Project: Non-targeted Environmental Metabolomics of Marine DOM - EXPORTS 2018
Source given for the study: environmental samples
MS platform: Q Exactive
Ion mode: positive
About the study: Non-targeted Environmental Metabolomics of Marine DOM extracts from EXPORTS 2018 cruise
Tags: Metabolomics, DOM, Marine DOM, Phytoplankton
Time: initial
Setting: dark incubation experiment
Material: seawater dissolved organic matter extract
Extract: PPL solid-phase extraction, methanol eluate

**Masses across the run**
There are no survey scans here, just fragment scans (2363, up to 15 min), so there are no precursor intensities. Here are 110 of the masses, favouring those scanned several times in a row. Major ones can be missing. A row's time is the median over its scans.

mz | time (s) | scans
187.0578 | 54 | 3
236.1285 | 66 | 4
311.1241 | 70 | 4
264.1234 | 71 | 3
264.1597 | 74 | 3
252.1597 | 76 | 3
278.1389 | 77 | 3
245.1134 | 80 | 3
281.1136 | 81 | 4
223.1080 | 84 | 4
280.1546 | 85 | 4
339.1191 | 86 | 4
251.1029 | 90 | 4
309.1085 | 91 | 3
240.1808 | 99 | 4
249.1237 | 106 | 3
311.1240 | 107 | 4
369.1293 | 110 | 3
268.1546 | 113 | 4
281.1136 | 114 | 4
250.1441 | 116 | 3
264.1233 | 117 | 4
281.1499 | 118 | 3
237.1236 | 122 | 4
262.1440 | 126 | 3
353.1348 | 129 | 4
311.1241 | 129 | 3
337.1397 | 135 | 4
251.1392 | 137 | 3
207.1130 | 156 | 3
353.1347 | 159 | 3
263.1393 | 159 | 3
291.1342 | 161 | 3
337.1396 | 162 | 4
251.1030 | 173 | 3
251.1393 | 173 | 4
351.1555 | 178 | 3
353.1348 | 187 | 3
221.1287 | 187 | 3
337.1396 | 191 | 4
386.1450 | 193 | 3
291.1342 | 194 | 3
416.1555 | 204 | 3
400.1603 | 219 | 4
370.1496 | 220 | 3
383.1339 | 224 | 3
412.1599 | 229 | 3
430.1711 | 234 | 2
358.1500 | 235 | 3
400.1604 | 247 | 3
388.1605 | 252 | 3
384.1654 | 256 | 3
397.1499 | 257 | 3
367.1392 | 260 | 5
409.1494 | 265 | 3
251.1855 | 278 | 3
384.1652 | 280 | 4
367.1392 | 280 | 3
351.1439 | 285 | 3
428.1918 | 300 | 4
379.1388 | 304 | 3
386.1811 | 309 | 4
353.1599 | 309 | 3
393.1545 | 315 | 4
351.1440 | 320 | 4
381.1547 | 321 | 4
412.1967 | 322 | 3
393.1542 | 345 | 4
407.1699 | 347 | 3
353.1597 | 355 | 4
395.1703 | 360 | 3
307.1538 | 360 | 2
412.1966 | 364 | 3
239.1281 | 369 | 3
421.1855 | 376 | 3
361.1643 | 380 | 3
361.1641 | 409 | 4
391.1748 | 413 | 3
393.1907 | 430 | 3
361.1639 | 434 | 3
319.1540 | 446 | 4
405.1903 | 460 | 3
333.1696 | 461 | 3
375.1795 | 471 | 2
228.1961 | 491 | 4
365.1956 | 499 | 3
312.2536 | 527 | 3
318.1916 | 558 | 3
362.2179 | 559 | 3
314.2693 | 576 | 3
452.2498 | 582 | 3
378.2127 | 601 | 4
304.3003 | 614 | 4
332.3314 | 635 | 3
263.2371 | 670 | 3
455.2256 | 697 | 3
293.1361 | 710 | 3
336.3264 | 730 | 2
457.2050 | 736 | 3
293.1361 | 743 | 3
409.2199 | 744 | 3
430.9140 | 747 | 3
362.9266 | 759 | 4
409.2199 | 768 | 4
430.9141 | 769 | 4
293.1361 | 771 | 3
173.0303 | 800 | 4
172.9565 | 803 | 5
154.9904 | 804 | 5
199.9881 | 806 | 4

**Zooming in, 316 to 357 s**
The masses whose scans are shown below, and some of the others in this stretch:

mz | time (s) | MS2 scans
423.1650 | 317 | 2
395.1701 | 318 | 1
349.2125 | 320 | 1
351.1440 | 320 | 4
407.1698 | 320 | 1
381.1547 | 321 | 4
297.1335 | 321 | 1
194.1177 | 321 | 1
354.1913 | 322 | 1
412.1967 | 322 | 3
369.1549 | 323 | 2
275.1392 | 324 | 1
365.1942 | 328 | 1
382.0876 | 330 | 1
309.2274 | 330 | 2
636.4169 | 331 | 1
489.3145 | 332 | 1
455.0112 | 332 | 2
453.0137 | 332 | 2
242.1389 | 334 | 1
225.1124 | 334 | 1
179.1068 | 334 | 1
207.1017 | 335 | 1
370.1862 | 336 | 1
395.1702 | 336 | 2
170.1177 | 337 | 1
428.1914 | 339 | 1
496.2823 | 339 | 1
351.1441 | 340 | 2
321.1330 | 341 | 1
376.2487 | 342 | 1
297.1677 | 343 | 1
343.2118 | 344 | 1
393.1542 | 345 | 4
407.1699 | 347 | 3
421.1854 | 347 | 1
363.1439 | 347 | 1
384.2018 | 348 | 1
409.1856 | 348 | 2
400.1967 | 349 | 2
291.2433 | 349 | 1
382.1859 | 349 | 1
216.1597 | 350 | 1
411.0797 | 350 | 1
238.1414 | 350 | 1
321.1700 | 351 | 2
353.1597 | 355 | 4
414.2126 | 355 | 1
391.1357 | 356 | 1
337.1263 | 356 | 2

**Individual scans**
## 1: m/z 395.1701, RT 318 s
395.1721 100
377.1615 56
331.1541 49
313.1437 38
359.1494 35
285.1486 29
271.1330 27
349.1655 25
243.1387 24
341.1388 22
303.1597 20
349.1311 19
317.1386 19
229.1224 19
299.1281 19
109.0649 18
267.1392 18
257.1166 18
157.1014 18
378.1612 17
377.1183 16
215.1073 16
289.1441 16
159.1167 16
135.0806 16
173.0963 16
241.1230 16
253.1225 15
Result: Likely formula C20H26O8 ([M+H]+, ion C20H27O8+). Estimated probability 0.95. Likely class: Prenol lipids.
Peaks: 395.1721 C20H27O8+ precursor | 359.1494 C20H23O6+ (2 H2O lost) | 349.1655 C19H25O6+ (CH2O2 lost) | 341.1388 C20H21O5+ (3 H2O lost) | 331.1541 C19H23O5+ (CH2O2 + H2O lost) | 317.1386 C18H21O5+ (C2H6O3 lost) | 313.1437 C19H21O4+ | 303.1597 C18H23O4+ (C2H4O4 lost) | 299.1281 C18H19O4+ | 289.1441 C17H21O4+ (C3H6O4 lost) | 285.1486 C18H21O3+ (C2H6O5 lost) | 271.1330 C17H19O3+ (C3H8O5 lost) | 267.1392 C18H19O2+ | 257.1166 C16H17O3+ (C4H10O5 lost) | 253.1225 C17H17O2+ | 243.1387 C16H19O2+ (C4H8O6 lost) | 241.1230 C16H17O2+ (C4H10O6 lost) | 229.1224 C15H17O2+ (C5H10O6 lost) | 215.1073 C14H15O2+ (C6H12O6 lost) | 173.0963 C12H13O+ | 159.1167 C12H15+ | 157.1014 C12H13+ | 135.0806 C9H11O+ | 109.0649 C7H9O+

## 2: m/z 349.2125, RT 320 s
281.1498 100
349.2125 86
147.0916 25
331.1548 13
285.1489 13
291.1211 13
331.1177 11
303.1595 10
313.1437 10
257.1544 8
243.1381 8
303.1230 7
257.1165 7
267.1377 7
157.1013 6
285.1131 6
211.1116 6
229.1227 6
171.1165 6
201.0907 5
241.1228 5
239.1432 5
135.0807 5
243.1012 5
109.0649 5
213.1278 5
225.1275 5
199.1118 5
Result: Best ion formula, uncertain: C19H29N2O4+. Estimated probability 0.58.
Peaks: 349.2125 C19H29N2O4+ precursor | 303.1595 C18H23O4+ (CH6N2 lost) | 285.1489 C18H21O3+ | 281.1498 C14H21N2O4+ (C5H8 lost) | 267.1377 C18H19O2+ | 257.1544 C17H21O2+ (C2H8N2O2 lost) | 257.1165 C16H17O3+ | 243.1381 C16H19O2+ (C3H10N2O2 lost) | 241.1228 C16H17O2+ | 239.1432 C17H19O+ | 229.1227 C15H17O2+ (C4H12N2O2 lost) | 225.1275 C16H17O+ | 213.1278 C15H17O+ (C4H12N2O3 lost) | 201.0907 C13H13O2+ (C6H16N2O2 lost) | 199.1118 C14H15O+ (C5H14N2O3 lost) | 171.1165 C13H15+ (C6H14N2O4 lost) | 157.1013 C12H13+ (C7H16N2O4 lost) | 147.0916 C9H11N2+ | 135.0807 C9H11O+ | 109.0649 C7H9O+

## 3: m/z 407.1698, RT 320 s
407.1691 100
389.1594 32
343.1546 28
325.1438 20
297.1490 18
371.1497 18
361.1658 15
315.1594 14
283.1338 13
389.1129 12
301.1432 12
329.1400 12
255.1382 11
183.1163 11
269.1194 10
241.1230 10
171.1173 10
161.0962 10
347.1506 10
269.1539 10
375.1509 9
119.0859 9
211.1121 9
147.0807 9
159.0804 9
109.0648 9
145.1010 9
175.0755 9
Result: Likely formula C21H26O8 ([M+H]+, ion C21H27O8+). Estimated probability 0.82.
Peaks: 407.1691 C21H27O8+ precursor | 389.1594 C21H25O7+ (H2O lost) | 371.1497 C21H23O6+ (2 H2O lost) | 361.1658 C20H25O6+ (CH2O2 lost) | 343.1546 C20H23O5+ (CH2O2 + H2O lost) | 325.1438 C20H21O4+ | 315.1594 C19H23O4+ (C2H4O4 lost) | 301.1432 C18H21O4+ (C3H6O4 lost) | 297.1490 C19H21O3+ (C2H6O5 lost) | 283.1338 C18H19O3+ (C3H8O5 lost) | 269.1539 C18H21O2+ (C3H6O6 lost) | 255.1382 C17H19O2+ (C4H8O6 lost) | 241.1230 C16H17O2+ (C5H10O6 lost) | 211.1121 C15H15O+ (C6H12O7 lost) | 183.1163 C14H15+ | 175.0755 C11H11O2+ | 171.1173 C13H15+ | 161.0962 C11H13O+ | 159.0804 C11H11O+ | 147.0807 C10H11O+ | 145.1010 C11H13+ | 119.0859 C9H11+ | 109.0648 C7H9O+

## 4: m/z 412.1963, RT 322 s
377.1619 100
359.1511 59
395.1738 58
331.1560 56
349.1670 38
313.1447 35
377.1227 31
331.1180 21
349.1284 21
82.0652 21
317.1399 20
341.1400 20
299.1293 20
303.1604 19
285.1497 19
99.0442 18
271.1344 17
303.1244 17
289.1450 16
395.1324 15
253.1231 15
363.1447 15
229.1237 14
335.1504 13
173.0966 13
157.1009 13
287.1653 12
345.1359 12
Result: Comes out with scan 1, and the two masses fit one molecule, C20H26O8, as [M+H]+ there and [M+NH4]+ here. The ion is then C20H30NO8+.

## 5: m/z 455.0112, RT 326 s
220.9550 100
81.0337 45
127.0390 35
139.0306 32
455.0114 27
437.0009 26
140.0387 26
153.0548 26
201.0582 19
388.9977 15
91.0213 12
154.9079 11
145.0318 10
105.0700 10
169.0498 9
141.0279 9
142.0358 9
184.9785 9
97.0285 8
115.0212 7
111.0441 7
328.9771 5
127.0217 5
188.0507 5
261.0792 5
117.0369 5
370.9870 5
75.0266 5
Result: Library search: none. Formula: undetermined. Mass differences fit H2O to 437.0009. Small ions: 169.0498 C8H9O4+, 153.0548 C8H9O3+, 127.0390 C6H7O3+, 111.0441 C6H7O2+, 105.0700 C8H9+, 97.0285 C5H5O2+, 81.0337 C5H5O+.

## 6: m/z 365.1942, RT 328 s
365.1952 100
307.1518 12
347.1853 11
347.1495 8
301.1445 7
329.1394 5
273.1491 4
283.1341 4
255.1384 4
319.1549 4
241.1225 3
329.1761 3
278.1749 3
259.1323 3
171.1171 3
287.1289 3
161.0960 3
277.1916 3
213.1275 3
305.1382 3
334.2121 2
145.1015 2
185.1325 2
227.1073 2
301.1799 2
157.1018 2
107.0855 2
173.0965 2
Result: Composition C18H30NaO6+; not identified further. This scan alone may not settle the call.

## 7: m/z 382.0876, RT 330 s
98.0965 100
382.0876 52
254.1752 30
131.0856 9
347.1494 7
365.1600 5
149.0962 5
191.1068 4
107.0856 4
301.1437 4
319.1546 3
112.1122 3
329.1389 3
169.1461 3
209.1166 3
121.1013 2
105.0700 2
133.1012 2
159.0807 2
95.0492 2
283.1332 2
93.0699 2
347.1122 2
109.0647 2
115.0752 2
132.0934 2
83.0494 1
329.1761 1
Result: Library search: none. Formula: undetermined. Small ions: 131.0856 C10H11+, 98.0965 C6H12N+.

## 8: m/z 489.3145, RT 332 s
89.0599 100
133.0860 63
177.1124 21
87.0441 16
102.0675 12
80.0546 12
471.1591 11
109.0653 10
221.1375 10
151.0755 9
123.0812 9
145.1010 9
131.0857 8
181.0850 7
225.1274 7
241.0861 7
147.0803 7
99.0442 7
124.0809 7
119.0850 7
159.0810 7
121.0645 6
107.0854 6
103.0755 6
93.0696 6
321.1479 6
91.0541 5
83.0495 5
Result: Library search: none. Formula: undetermined. Small ions: 151.0755 C9H11O2+, 147.0803 C10H11O+, 145.1010 C11H13+, 133.0860 C6H13O3+, 131.0857 C10H11+, 121.0645 C8H9O+, 109.0653 C7H9O+, 107.0854 C8H11+, 103.0755 C5H11O2+, 99.0442 C5H7O2+, 93.0696 C7H9+, 91.0541 C7H7+, 89.0599 C4H9O2+, 87.0441 C4H7O2+, 83.0495 C5H7O+.

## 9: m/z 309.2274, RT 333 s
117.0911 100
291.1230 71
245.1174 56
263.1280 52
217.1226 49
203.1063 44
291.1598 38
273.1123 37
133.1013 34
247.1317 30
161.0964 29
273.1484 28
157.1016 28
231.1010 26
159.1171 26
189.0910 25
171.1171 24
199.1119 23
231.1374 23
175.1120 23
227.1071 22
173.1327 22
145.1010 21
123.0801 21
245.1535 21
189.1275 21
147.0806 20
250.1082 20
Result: Likely formula C15H32O6 ([M+H]+, ion C15H33O6+). Some main peaks are unassigned, so the spectrum may be mixed.

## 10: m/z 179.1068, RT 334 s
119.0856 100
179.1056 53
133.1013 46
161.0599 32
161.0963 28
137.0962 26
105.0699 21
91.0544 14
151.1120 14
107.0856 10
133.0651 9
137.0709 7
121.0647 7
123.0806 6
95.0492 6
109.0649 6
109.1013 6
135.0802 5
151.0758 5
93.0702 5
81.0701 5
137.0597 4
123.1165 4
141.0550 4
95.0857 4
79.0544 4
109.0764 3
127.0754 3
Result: Likely formula C11H14O2 ([M+H]+, ion C11H15O2+). Estimated probability 0.76.
Chance of each structure: Loliolide, CC1(C)CC(O)CC2(C)OC(=O)C=C12 as [M+H-H2O]+ 19% | 4a,7-dimethyl-6,8a-dihydro-5H-chromen-2-one, CC1=CC2OC(=O)C=CC2(C)CC1 as [M+H]+ 4% | something else 77%
Peaks: 179.1056 C11H15O2+ precursor | 161.0963 C11H13O+ (H2O lost) | 151.1120 C10H15O+ (CO lost) | 151.0758 C9H11O2+ (C2H4 lost) | 137.0962 C9H13O+ (C2H2O lost) | 137.0597 C8H9O2+ (C3H6 lost) | 135.0802 C9H11O+ (C2H4O lost) | 133.1013 C10H13+ (CH2O2 lost) | 133.0651 C9H9O+ (C2H6O lost) | 123.1165 C9H15+ (C2O2 lost) | 121.0647 C8H9O+ (C3H6O lost) | 119.0856 C9H11+ (C2H4O2 lost) | 109.1013 C8H13+ (C3H2O2 lost) | 109.0649 C7H9O+ (C4H6O lost) | 107.0856 C8H11+ (C3H4O2 lost) | 105.0699 C8H9+ (C3H6O2 lost) | 95.0492 C6H7O+ (C5H8O lost) | 93.0702 C7H9+ (C4H6O2 lost) | 91.0544 C7H7+ (C4H8O2 lost) | 81.0701 C6H9+ (C5H6O2 lost)

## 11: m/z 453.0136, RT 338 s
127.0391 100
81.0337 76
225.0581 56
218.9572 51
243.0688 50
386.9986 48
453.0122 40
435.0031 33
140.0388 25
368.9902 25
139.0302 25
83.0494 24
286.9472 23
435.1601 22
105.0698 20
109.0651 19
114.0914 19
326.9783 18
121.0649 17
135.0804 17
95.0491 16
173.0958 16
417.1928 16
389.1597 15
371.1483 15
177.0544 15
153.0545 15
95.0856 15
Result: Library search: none. Formula: undetermined. Mass differences fit H2O to 435.0031. Small ions: 173.0958 C12H13O+, 153.0545 C8H9O3+, 135.0804 C9H11O+, 127.0391 C6H7O3+, 121.0649 C8H9O+, 114.0914 C6H12NO+, 109.0651 C7H9O+, 105.0698 C8H9+, 95.0856 C7H11+, 95.0491 C6H7O+, 83.0494 C5H7O+, 81.0337 C5H5O+.

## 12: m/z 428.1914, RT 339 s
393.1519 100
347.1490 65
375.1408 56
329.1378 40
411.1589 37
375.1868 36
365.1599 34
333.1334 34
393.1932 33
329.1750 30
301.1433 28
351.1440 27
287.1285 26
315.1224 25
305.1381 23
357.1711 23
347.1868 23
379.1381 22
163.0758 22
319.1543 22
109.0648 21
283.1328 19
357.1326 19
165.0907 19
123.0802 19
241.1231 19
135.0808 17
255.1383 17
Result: Likely formula C20H26O9 ([M+NH4]+, ion C20H30NO9+). Estimated probability 0.95.
Peaks: 379.1381 C19H23O8+ | 365.1599 C19H25O7+ (CH5NO2 lost) | 357.1326 C20H21O6+ | 351.1440 C18H23O7+ (C2H7NO2 lost) | 347.1490 C19H23O6+ | 333.1334 C18H21O6+ | 329.1378 C19H21O5+ | 319.1543 C18H23O5+ (C2H7NO4 lost) | 315.1224 C18H19O5+ | 305.1381 C17H21O5+ (C3H9NO4 lost) | 301.1433 C18H21O4+ | 287.1285 C17H19O4+ | 283.1328 C18H19O3+ | 255.1383 C17H19O2+ | 165.0907 C10H13O2+ | 163.0758 C10H11O2+ | 135.0808 C9H11O+ | 109.0648 C7H9O+

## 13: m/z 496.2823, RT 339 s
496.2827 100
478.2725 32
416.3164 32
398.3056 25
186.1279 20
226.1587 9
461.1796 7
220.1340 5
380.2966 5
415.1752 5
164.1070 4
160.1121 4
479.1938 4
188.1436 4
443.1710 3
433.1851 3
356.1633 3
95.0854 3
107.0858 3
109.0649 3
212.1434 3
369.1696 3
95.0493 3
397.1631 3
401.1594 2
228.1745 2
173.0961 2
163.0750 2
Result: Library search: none. Candidate ion formulas, none certain: C26H43NO6P+, score 0.89. Assuming C26H43NO6P+: fragments: 478.2725 C26H41NO5P+, 416.3164 C26H42NO3+, 398.3056 C26H40NO2+, 356.1633 C17H27NO5P+, 228.1745 C16H22N+, 226.1587 C16H20N+, 220.1340 C13H18NO2+, 212.1434 C15H18N+, 188.1436 C13H18N+, 186.1279 C13H16N+, 173.0961 C12H13O+, 164.1070 C10H14NO+, 163.0750 C10H11O2+, 160.1121 C11H14N+, 109.0649 C7H9O+, 107.0858 C8H11+, 95.0854 C7H11+, 95.0493 C6H7O+. Mass differences fit H2O to 478.2725, HPO3 to 416.3164, H3PO4 to 398.3056.

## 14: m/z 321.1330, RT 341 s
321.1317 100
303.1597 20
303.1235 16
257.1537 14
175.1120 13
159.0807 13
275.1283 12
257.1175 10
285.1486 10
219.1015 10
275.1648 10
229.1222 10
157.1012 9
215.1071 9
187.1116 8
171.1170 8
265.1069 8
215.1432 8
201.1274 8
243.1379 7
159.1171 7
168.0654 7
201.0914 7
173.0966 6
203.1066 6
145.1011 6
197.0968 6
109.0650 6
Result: Likely formula C17H20O6 ([M+H]+, ion C17H21O6+). Estimated probability 0.85.
Peaks: 321.1317 C17H21O6+ precursor | 303.1235 C17H19O5+ (H2O lost) | 275.1283 C16H19O4+ (CH2O2 lost) | 265.1069 C14H17O5+ (C3H4O lost) | 257.1175 C16H17O3+ (CH2O2 + H2O lost) | 243.1379 C16H19O2+ (CH2O4 lost) | 229.1222 C15H17O2+ (C2H4O4 lost) | 219.1015 C13H15O3+ (C4H6O3 lost) | 215.1432 C15H19O+ (C2H2O5 lost) | 215.1071 C14H15O2+ (C3H6O4 lost) | 203.1066 C13H15O2+ (C4H6O4 lost) | 201.1274 C14H17O+ (C3H4O5 lost) | 201.0914 C13H13O2+ (C4H8O4 lost) | 197.0968 C14H13O+ (C3H8O5 lost) | 187.1116 C13H15O+ (C4H6O5 lost) | 175.1120 C12H15O+ (C5H6O5 lost) | 173.0966 C12H13O+ (C5H8O5 lost) | 171.1170 C13H15+ (C4H6O6 lost) | 159.1171 C12H15+ (C5H6O6 lost) | 159.0807 C11H11O+ (C6H10O5 lost) | 157.1012 C12H13+ (C5H8O6 lost) | 145.1011 C11H13+ (C6H8O6 lost) | 109.0650 C7H9O+

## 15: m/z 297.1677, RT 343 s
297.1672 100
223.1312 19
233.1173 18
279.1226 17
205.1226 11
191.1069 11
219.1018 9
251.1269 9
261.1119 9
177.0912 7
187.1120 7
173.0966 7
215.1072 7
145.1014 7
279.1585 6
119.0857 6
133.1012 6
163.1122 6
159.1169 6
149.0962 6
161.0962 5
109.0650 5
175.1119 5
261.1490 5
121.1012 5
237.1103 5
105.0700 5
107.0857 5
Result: Likely formula C14H26O5 ([M+Na]+, ion C14H26NaO5+). This scan alone may not settle the call. Estimated probability 0.89.
Peaks: 297.1672 C14H26NaO5+ precursor | 237.1103 C11H18NaO4+ (C3H8O lost) | 223.1312 C11H20NaO3+ (C3H6O2 lost) | 205.1226 C13H17O2+ | 191.1069 C12H15O2+ | 187.1120 C13H15O+ | 177.0912 C11H13O2+ | 175.1119 C12H15O+ | 173.0966 C12H13O+ | 163.1122 C11H15O+ | 161.0962 C11H13O+ | 159.1169 C12H15+ | 149.0962 C10H13O+ | 145.1014 C11H13+ | 133.1012 C10H13+ | 121.1012 C9H13+ | 119.0857 C9H11+ | 109.0650 C7H9O+ | 107.0857 C8H11+ | 105.0700 C8H9+

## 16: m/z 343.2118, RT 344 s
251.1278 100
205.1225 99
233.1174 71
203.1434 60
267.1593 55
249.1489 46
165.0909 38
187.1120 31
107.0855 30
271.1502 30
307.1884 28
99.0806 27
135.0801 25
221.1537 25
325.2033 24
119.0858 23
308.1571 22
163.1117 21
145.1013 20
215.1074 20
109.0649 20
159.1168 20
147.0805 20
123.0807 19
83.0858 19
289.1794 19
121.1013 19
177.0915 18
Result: Best ion formula, uncertain: C18H31O6+. Estimated probability 0.81.
Peaks: 289.1794 C18H25O3+ (3 H2O lost) | 267.1593 C15H23O4+ (C3H8O2 lost) | 249.1489 C15H21O3+ | 221.1537 C14H21O2+ (C4H10O4 lost) | 187.1120 C13H15O+ | 177.0915 C11H13O2+ | 165.0909 C10H13O2+ (C8H18O4 lost) | 163.1117 C11H15O+ (C7H16O5 lost) | 159.1168 C12H15+ | 147.0805 C10H11O+ | 145.1013 C11H13+ | 135.0801 C9H11O+ | 121.1013 C9H13+ | 119.0858 C9H11+ | 109.0649 C7H9O+ | 107.0855 C8H11+ | 99.0806 C6H11O+ | 83.0858 C6H11+

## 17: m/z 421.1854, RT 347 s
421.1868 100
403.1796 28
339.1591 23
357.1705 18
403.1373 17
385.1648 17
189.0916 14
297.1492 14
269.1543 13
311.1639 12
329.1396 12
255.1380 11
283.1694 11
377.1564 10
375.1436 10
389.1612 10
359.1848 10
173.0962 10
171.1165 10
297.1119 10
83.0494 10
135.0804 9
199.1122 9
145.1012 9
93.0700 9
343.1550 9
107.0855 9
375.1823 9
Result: Likely formula C22H28O8 ([M+H]+, ion C22H29O8+). Estimated probability 0.86.
Peaks: 421.1868 C22H29O8+ precursor | 385.1648 C22H25O6+ (2 H2O lost) | 375.1436 C20H23O7+ (C2H6O lost) | 359.1848 C21H27O5+ (CH2O3 lost) | 357.1705 C21H25O5+ (CH2O2 + H2O lost) | 343.1550 C20H23O5+ (C2H6O3 lost) | 339.1591 C21H23O4+ | 329.1396 C19H21O5+ (C3H8O3 lost) | 311.1639 C20H23O3+ (C2H6O5 lost) | 297.1492 C19H21O3+ (C3H8O5 lost) | 283.1694 C19H23O2+ (C3H6O6 lost) | 269.1543 C18H21O2+ (C4H8O6 lost) | 255.1380 C17H19O2+ (C5H10O6 lost) | 199.1122 C14H15O+ | 189.0916 C12H13O2+ | 173.0962 C12H13O+ | 171.1165 C13H15+ | 145.1012 C11H13+ | 135.0804 C9H11O+ | 107.0855 C8H11+ | 93.0700 C7H9+ | 83.0494 C5H7O+

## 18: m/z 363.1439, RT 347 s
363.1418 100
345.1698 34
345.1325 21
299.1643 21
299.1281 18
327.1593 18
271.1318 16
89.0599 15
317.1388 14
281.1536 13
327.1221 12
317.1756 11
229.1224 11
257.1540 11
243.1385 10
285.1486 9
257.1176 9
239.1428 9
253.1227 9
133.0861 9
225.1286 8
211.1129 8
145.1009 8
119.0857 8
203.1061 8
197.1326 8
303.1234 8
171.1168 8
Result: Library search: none. Formula: undetermined. Mass differences fit H2O to 345.1325, 2 H2O to 327.1221, CH2O2 to 317.1388, CH2O2 + H2O to 299.1281. Small ions: 171.1168 C13H15+, 145.1009 C11H13+, 133.0861 C6H13O3+, 119.0857 C9H11+, 89.0599 C4H9O2+.

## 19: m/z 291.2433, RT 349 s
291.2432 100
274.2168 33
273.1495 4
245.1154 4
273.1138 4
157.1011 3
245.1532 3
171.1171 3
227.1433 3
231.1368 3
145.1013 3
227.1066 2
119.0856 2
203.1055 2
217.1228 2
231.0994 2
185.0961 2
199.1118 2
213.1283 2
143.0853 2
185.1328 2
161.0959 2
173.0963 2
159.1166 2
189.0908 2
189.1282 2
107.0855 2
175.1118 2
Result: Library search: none. Candidate ion formulas, none certain: C18H31N2O+, score 0.82. The first would be C18H30N2O as [M+H]+. Assuming C18H31N2O+: assigned product ions: 274.2168 C18H28NO+, 189.1282 C13H17O+, 175.1118 C12H15O+, 161.0959 C11H13O+, 159.1166 C12H15+, 157.1011 C12H13+, 145.1013 C11H13+, 143.0853 C11H11+, 119.0856 C9H11+, 107.0855 C8H11+. Mass differences fit NH3 to 274.2168.

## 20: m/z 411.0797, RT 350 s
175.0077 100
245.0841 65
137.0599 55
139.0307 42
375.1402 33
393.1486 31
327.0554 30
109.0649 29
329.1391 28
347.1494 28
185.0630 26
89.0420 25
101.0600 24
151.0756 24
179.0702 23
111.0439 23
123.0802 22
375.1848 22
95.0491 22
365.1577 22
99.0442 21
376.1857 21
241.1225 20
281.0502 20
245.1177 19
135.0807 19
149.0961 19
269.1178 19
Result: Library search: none. Formula: undetermined. Small ions: 151.0756 C9H11O2+, 149.0961 C10H13O+, 137.0599 C8H9O2+, 135.0807 C9H11O+, 111.0439 C6H7O2+, 109.0649 C7H9O+, 101.0600 C5H9O2+, 99.0442 C5H7O2+, 95.0491 C6H7O+.

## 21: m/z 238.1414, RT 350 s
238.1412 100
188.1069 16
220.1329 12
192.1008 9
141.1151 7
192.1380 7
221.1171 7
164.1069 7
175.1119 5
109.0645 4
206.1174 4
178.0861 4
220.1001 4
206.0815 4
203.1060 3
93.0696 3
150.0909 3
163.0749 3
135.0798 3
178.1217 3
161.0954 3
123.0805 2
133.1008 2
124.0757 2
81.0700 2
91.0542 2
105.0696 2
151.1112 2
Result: Composition C11H21NNaO3+; not identified further. This ion alone may not settle the call.

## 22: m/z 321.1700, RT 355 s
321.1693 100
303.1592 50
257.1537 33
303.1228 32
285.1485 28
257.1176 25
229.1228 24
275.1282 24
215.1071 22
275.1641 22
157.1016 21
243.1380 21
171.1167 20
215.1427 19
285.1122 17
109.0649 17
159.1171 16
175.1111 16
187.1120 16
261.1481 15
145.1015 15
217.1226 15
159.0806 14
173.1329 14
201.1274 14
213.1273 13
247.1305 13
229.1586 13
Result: Likely formula C18H24O5 ([M+H]+, ion C18H25O5+). Estimated probability 0.87.
Peaks: 321.1693 C18H25O5+ precursor | 303.1592 C18H23O4+ (H2O lost) | 285.1485 C18H21O3+ (2 H2O lost) | 275.1641 C17H23O3+ (CH2O2 lost) | 275.1282 C16H19O4+ (C2H6O lost) | 261.1481 C16H21O3+ (C2H4O2 lost) | 257.1537 C17H21O2+ (CH2O2 + H2O lost) | 257.1176 C16H17O3+ | 243.1380 C16H19O2+ (C2H6O3 lost) | 229.1586 C16H21O+ (C2H4O4 lost) | 229.1228 C15H17O2+ (C3H8O3 lost) | 217.1226 C14H17O2+ (C4H8O3 lost) | 215.1427 C15H19O+ (C3H6O4 lost) | 215.1071 C14H15O2+ (C4H10O3 lost) | 213.1273 C15H17O+ (C3H8O4 lost) | 201.1274 C14H17O+ (C4H8O4 lost) | 187.1120 C13H15O+ (C5H10O4 lost) | 175.1111 C12H15O+ (C6H10O4 lost) | 173.1329 C13H17+ (C5H8O5 lost) | 171.1167 C13H15+ (C5H10O5 lost) | 159.1171 C12H15+ (C6H10O5 lost) | 159.0806 C11H11O+ (C7H14O4 lost) | 157.1016 C12H13+ (C6H12O5 lost) | 145.1015 C11H13+ (C7H12O5 lost) | 109.0649 C7H9O+

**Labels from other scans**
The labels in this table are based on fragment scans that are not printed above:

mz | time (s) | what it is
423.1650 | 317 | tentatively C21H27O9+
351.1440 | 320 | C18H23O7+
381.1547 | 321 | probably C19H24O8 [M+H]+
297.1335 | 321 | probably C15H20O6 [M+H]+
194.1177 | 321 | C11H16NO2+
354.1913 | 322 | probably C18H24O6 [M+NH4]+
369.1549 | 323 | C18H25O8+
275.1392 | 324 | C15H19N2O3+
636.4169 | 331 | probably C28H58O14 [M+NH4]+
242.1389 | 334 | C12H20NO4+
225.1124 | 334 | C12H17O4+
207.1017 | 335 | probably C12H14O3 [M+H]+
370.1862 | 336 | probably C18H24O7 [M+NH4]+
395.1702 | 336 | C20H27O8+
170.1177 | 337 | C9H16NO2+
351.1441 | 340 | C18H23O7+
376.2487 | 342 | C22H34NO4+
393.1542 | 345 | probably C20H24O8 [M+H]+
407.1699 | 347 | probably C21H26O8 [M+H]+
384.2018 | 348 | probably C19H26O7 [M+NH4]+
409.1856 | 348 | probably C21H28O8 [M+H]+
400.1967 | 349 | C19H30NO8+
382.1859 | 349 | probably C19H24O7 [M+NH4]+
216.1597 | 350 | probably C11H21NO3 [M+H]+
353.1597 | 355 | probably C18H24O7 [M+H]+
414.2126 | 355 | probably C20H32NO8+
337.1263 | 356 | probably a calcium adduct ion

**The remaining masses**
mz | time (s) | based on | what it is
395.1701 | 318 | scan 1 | probably C20H26O8 [M+H]+
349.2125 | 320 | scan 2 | tentatively C19H29N2O4+
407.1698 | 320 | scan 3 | probably C21H26O8 [M+H]+
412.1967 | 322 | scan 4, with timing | probably [M+NH4]+ of the molecule that gives 395.1701 (C20H26O8)
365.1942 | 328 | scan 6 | probably C18H30NaO6+
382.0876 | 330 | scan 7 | not assigned
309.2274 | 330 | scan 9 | probably C15H32O6 [M+H]+ (the spectrum may be mixed)
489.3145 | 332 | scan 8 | not assigned
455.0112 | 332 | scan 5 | not assigned
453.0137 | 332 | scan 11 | not assigned
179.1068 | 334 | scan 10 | probably C11H14O2 [M+H]+
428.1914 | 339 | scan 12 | probably C20H26O9 [M+NH4]+
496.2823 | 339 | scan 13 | not assigned
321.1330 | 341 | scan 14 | probably C17H20O6 [M+H]+
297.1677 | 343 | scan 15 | probably C14H26O5 [M+Na]+
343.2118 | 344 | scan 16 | tentatively C18H31O6+
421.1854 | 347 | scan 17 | probably C22H28O8 [M+H]+
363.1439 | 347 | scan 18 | not assigned
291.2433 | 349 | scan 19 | not assigned
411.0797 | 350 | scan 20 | not assigned
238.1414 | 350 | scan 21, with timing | probably [M+Na]+ of the molecule that gives 216.1597 (C11H21NO3)
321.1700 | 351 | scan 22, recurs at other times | probably C18H24O5 [M+H]+ (perhaps background, or a peak's tail)
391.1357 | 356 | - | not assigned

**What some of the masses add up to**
- At 318 s, 2 masses probably come from one molecule, C20H26O8: 395.1701 [M+H]+ and 412.1967 [M+NH4]+.
- At 350 s, 2 masses probably come from one molecule, C11H21NO3: 216.1597 [M+H]+ and 238.1414 [M+Na]+.